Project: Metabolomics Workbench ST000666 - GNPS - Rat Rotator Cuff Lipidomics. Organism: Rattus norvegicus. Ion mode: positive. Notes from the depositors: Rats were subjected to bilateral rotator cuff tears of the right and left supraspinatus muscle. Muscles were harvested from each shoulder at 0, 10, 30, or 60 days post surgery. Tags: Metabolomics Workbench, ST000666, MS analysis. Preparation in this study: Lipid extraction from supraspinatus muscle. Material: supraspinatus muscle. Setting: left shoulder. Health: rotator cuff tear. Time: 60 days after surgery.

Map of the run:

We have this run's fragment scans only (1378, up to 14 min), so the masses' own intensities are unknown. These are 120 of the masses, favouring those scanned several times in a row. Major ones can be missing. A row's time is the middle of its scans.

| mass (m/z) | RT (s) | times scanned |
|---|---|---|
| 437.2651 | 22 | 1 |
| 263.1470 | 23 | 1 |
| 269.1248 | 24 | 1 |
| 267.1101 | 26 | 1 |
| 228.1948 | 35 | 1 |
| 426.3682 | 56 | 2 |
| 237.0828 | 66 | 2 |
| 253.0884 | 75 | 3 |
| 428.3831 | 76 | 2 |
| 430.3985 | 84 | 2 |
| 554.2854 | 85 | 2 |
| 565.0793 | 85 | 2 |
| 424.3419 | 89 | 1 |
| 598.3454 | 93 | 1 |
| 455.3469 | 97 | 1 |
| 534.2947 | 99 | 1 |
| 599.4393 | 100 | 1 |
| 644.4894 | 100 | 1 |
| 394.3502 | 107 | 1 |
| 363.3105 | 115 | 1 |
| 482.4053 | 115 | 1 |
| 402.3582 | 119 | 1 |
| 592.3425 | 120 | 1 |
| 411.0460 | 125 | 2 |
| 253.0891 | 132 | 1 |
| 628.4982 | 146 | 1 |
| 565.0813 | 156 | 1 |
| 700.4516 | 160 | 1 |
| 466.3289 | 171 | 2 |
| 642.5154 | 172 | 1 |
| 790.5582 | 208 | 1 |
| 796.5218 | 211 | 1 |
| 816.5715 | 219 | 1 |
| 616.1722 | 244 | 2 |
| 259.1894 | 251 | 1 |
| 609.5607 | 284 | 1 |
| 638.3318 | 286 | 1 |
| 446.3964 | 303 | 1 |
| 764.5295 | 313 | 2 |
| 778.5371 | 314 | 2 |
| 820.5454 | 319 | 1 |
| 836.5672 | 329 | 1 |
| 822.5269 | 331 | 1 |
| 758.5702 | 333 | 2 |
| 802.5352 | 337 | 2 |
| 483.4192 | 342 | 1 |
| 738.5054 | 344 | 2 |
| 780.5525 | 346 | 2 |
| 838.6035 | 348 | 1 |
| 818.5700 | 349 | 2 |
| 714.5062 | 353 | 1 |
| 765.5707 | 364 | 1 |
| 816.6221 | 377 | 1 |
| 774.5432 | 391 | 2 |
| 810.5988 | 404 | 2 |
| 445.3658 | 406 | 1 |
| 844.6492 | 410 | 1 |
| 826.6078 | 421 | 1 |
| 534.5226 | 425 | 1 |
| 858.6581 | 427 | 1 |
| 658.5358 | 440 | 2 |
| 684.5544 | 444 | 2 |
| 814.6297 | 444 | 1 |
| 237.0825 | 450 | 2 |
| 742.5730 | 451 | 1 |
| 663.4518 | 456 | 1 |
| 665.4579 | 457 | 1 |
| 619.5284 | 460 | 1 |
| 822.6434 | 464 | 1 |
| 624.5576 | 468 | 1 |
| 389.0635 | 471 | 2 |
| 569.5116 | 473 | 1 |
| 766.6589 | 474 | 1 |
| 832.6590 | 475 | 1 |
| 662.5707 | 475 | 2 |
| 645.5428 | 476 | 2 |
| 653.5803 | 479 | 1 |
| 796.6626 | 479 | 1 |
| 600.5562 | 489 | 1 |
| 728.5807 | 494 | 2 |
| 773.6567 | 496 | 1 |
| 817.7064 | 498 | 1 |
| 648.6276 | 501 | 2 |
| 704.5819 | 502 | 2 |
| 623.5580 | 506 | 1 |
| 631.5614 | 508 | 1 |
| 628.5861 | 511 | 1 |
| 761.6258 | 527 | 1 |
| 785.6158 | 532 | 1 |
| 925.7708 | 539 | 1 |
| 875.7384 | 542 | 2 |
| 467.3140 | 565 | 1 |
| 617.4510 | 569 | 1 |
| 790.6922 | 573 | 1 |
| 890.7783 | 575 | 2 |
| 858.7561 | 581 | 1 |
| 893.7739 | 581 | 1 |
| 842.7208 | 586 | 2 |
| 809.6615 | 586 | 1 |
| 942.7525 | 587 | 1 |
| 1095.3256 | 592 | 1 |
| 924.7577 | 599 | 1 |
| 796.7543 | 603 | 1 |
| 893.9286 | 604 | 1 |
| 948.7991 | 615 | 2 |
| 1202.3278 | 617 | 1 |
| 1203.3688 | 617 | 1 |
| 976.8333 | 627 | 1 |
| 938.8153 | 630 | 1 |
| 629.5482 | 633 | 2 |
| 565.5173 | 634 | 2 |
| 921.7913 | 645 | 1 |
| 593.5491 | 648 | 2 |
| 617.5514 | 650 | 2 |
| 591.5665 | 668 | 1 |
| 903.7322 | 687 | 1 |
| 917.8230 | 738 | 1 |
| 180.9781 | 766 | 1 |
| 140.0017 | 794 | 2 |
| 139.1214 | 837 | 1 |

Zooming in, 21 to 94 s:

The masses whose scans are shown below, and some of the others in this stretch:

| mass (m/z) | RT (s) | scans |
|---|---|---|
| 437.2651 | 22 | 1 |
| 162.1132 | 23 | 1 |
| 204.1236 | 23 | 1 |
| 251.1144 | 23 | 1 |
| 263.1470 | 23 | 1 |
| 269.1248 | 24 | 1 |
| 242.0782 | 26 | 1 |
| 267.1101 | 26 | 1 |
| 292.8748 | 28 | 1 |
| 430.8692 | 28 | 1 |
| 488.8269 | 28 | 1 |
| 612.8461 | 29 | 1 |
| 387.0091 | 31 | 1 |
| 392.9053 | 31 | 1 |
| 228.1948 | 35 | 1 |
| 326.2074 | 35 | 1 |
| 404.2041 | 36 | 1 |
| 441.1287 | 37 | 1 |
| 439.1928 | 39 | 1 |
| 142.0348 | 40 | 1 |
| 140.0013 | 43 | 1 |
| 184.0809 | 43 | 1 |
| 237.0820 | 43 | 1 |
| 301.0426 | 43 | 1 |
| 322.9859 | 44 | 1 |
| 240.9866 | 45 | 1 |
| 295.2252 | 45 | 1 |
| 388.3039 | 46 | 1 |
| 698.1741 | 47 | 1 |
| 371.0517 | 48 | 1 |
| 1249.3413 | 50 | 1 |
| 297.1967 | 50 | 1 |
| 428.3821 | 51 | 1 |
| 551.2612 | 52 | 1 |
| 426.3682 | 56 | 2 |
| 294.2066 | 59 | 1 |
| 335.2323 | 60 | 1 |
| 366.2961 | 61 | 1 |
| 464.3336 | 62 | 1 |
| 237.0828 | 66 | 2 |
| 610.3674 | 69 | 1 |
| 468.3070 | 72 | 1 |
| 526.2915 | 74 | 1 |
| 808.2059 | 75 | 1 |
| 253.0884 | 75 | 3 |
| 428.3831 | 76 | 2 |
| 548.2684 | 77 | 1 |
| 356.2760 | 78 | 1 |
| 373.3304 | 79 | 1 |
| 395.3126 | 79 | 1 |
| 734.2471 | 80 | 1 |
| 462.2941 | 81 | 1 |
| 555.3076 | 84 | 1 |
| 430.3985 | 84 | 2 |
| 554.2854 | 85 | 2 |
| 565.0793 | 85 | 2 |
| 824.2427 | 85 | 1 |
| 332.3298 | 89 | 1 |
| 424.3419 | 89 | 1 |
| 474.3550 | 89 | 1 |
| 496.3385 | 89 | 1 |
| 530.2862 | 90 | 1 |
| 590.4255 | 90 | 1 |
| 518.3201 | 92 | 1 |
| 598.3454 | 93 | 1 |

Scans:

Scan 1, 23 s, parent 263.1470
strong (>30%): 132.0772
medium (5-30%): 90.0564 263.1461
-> Composition C8H19N6O4+; not identified further. Estimated probability 1.00. Class: Carboxylic acids and derivatives.
Assigned peaks:
263.1461 = C8H19N6O4+ precursor
132.0772 = C4H10N3O2+

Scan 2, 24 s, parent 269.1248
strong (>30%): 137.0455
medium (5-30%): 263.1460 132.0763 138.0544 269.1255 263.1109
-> Formula candidates: C11H17N4O4+ 0.10.

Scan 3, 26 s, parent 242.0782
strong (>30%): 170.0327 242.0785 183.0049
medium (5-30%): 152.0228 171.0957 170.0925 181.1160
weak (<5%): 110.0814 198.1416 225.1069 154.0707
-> Best ion formula, uncertain: C9H17KNO4+. Another ion of the same compound would help confirm this.

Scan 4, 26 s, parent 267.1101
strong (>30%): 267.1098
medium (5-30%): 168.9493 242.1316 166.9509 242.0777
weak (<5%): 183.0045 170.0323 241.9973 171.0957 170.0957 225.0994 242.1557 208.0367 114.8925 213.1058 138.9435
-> Composition C11H20KN2O3+; not identified further. Another ion of the same compound would help confirm this.

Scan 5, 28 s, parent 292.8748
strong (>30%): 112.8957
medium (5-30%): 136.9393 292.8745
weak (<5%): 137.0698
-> Probably not a sample metabolite as such: salt cluster ion, C2H6O6ClPNaK2+. Estimated probability 0.97.

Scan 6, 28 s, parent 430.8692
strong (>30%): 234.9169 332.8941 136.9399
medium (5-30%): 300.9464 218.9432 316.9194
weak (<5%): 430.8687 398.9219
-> Reads as inorganic or metal-containing ion. A better scan would help confirm this. Estimated probability 0.58.

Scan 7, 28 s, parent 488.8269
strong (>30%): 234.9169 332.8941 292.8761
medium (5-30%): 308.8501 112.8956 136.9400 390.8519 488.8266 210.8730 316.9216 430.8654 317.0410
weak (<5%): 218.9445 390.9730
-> Reads as inorganic or metal-containing ion. Estimated probability 0.80.

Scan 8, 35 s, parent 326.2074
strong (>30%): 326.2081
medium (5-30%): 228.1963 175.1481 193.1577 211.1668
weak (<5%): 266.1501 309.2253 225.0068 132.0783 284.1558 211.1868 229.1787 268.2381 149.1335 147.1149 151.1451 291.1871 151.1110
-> Formula candidates: C16H28N3O4+ 0.13.

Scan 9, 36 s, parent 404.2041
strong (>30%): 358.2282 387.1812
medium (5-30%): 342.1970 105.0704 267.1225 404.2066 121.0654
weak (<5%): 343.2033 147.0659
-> Best ion formula, uncertain: C22H30NO6+. Some main peaks are unassigned, so the spectrum may be mixed.

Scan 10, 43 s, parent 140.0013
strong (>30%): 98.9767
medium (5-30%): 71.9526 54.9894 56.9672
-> Reads as inorganic or metal-containing ion. Estimated probability 0.80.

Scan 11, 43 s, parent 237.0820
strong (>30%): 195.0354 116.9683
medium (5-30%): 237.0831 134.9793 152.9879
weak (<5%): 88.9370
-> Reads as inorganic or metal-containing ion. Estimated probability 0.93.

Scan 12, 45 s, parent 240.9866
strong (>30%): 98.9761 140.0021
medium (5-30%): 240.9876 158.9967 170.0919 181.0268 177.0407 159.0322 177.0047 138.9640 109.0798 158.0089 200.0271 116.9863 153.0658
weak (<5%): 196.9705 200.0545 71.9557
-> Reads as metal adduct ion. Estimated probability 0.51.

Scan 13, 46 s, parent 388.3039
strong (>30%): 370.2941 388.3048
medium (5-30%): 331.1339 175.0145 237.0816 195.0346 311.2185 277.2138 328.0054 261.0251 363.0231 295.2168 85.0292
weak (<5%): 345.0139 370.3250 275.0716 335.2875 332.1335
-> Best ion formula, uncertain: C21H42NO5+. Estimated probability 0.52.
Assigned peaks:
388.3048 = C21H42NO5+ precursor
370.2941 = C21H40NO4+ (H2O lost)
85.0292 = C4H5O2+

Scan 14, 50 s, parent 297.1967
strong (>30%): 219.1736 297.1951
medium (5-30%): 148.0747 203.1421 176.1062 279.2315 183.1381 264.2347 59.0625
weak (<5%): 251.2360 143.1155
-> Formula candidates: C19H25N2O+ 0.24; C17H30O2P+ 0.09.

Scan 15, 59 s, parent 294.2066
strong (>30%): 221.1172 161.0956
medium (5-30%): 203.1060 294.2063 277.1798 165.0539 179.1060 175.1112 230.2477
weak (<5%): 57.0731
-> Composition C17H28NO3+; not identified further. Estimated probability 1.00. Class: Benzene and substituted derivatives.
Assigned peaks:
294.2063 = C17H28NO3+ precursor
277.1798 = C17H25O3+ (NH3 lost)
221.1172 = C13H17O3+ (C4H11N lost)
179.1060 = C11H15O2+
175.1112 = C12H15O+
165.0539 = C9H9O3+
161.0956 = C11H13O+

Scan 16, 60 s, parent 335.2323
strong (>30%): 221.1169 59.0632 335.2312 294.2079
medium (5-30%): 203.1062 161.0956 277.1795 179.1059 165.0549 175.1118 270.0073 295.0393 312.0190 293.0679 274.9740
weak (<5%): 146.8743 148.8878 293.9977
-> Composition C19H31N2O3+; not identified further. Another ion of the same compound would help confirm this. Estimated probability 0.96.
Assigned peaks:
335.2312 = C19H31N2O3+ precursor
294.2079 = C17H28NO3+ (C2H3N lost)
277.1795 = C17H25O3+ (C2H6N2 lost)
221.1169 = C13H17O3+
203.1062 = C13H15O2+
179.1059 = C11H15O2+
175.1118 = C12H15O+
165.0549 = C9H9O3+
161.0956 = C11H13O+

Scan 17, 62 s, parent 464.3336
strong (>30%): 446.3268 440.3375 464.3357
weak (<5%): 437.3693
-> Best ion formula, uncertain: C27H46NO5+. Possibly formed in the source. Estimated probability 0.51.
Assigned peaks:
464.3357 = C27H46NO5+ precursor
446.3268 = C27H44NO4+ (H2O lost)

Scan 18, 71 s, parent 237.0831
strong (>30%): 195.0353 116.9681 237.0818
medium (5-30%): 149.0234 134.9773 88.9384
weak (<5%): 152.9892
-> Reads as inorganic or metal-containing ion. Estimated probability 0.93.

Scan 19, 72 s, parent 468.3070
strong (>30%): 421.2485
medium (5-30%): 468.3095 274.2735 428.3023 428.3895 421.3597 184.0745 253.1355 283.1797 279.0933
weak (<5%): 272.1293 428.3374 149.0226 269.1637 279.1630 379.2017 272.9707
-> Best ion formula, uncertain: C22H47NO7P+. A better scan would help confirm this. Some main peaks are unassigned, so the spectrum may be mixed.

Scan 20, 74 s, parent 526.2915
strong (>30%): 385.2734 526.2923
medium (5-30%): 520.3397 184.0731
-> Composition C27H45NO7P+; not identified further. Estimated probability 1.00. Class: Glycerophospholipids.
Assigned peaks:
526.2923 = C27H45NO7P+ precursor
385.2734 = C25H37O3+
184.0731 = C5H15NO4P+

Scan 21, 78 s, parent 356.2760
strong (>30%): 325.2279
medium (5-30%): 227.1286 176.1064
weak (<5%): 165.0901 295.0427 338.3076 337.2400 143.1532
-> Best ion formula, uncertain: C20H38NO4+. A better scan would help confirm this.

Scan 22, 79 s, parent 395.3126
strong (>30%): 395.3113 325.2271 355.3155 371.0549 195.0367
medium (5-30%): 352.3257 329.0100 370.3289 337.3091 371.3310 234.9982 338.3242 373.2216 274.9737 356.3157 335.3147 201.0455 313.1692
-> Best ion formula, uncertain: C22H44NaO4+. Another ion of the same compound would help confirm this. Some main peaks are unassigned, so the spectrum may be mixed.

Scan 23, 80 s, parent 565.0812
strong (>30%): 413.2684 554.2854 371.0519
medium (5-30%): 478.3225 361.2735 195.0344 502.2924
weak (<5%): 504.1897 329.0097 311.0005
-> Best ion formula, uncertain: C16H27N2O16P2+. Some main peaks are unassigned, so the spectrum may be mixed.

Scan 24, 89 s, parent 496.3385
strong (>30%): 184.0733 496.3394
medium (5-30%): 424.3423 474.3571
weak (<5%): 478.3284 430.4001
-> Composition C24H51NO7P+; not identified further. Estimated probability 1.00. Class: Glycerophospholipids.
Assigned peaks:
496.3394 = C24H51NO7P+ precursor
478.3284 = C24H49NO6P+ (H2O lost)
184.0733 = C5H15NO4P+

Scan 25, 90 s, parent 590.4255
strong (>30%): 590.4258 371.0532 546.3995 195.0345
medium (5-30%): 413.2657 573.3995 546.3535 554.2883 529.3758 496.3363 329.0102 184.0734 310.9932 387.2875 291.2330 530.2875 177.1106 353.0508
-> Best ion formula, uncertain: C31H60NO9+. A better scan would help confirm this.

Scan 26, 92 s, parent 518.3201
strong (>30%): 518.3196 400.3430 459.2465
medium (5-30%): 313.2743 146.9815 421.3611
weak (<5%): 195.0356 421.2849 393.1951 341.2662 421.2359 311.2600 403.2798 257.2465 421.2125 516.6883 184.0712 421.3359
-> Probably LPC 16:0, C24H50NO7P, as [M+Na]+. Estimated probability 0.76.
Assigned peaks:
518.3196 = C24H50NNaO7P+ precursor
459.2465 = C21H41NaO7P+ (C3H9N lost)
421.2359 = C20H38O7P+
400.3430 = C23H46NO4+
341.2662 = C18H38NaO4+
313.2743 = C19H37O3+
311.2600 = C19H35O3+
257.2465 = C16H33O2+
146.9815 = C2H5NaO4P+

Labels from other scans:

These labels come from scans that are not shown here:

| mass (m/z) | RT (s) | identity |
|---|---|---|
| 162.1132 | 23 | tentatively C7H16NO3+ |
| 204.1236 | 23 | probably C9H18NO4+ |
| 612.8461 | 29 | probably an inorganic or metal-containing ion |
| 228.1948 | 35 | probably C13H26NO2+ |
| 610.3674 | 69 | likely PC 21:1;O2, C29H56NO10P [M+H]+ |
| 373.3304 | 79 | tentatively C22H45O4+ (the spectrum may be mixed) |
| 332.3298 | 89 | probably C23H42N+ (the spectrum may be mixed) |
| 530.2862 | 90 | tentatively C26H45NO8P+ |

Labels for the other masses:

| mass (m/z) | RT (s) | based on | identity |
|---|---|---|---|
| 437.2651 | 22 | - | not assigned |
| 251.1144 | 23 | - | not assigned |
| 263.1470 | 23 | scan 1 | C8H19N6O4+ |
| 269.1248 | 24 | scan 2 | not assigned |
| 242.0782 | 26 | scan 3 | tentatively C9H17KNO4+ |
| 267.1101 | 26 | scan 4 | probably C11H20KN2O3+ |
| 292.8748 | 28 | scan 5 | probably a salt cluster ion |
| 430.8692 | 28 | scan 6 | probably an inorganic or metal-containing ion |
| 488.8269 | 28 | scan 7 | probably an inorganic or metal-containing ion |
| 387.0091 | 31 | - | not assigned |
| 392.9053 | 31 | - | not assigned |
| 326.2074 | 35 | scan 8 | not assigned |
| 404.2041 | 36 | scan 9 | tentatively C22H30NO6+ (the spectrum may be mixed) |
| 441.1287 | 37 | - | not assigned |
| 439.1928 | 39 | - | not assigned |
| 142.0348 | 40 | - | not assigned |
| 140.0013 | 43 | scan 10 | probably an inorganic or metal-containing ion |
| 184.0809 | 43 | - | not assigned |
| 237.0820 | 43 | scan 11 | probably an inorganic or metal-containing ion |
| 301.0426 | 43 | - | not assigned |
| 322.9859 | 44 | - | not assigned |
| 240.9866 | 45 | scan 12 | probably a metal adduct ion |
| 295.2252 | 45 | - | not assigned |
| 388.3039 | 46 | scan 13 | tentatively C21H42NO5+ |
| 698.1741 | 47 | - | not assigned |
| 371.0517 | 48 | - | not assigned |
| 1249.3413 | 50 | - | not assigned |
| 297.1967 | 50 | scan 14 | not assigned |
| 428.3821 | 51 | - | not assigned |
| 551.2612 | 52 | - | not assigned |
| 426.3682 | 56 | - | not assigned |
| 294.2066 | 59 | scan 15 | C17H28NO3+ |
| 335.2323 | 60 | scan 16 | probably C19H31N2O3+ |
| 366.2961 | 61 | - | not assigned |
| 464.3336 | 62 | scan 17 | tentatively C27H46NO5+ |
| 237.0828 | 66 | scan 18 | probably an inorganic or metal-containing ion |
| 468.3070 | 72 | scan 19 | tentatively C22H47NO7P+ (the spectrum may be mixed) |
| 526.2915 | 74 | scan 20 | C27H45NO7P+ |
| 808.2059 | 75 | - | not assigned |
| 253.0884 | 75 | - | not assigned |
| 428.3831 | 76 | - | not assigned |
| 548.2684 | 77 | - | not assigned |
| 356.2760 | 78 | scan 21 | tentatively C20H38NO4+ |
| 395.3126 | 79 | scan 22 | tentatively C22H44NaO4+ (the spectrum may be mixed) |
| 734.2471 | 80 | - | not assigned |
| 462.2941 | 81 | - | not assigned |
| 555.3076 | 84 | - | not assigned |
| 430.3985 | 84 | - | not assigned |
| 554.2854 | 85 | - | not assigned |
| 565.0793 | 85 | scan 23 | tentatively C16H27N2O16P2+ (the spectrum may be mixed) |
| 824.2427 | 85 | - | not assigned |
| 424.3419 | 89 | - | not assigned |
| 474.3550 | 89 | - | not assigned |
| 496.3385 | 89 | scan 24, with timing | probably [M+H]+ of the molecule that gives 518.3201 (likely LPC 16:0) |
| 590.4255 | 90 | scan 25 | tentatively C31H60NO9+, in a PEG-type series, so probably a contaminant |
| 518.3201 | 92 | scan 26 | likely LPC 16:0, C24H50NO7P [M+Na]+ |
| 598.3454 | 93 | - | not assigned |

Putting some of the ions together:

- At 92 s, 2 masses probably come from one molecule, likely LPC 16:0 (C24H50NO7P): 518.3201 [M+Na]+ and 496.3385 [M+H]+.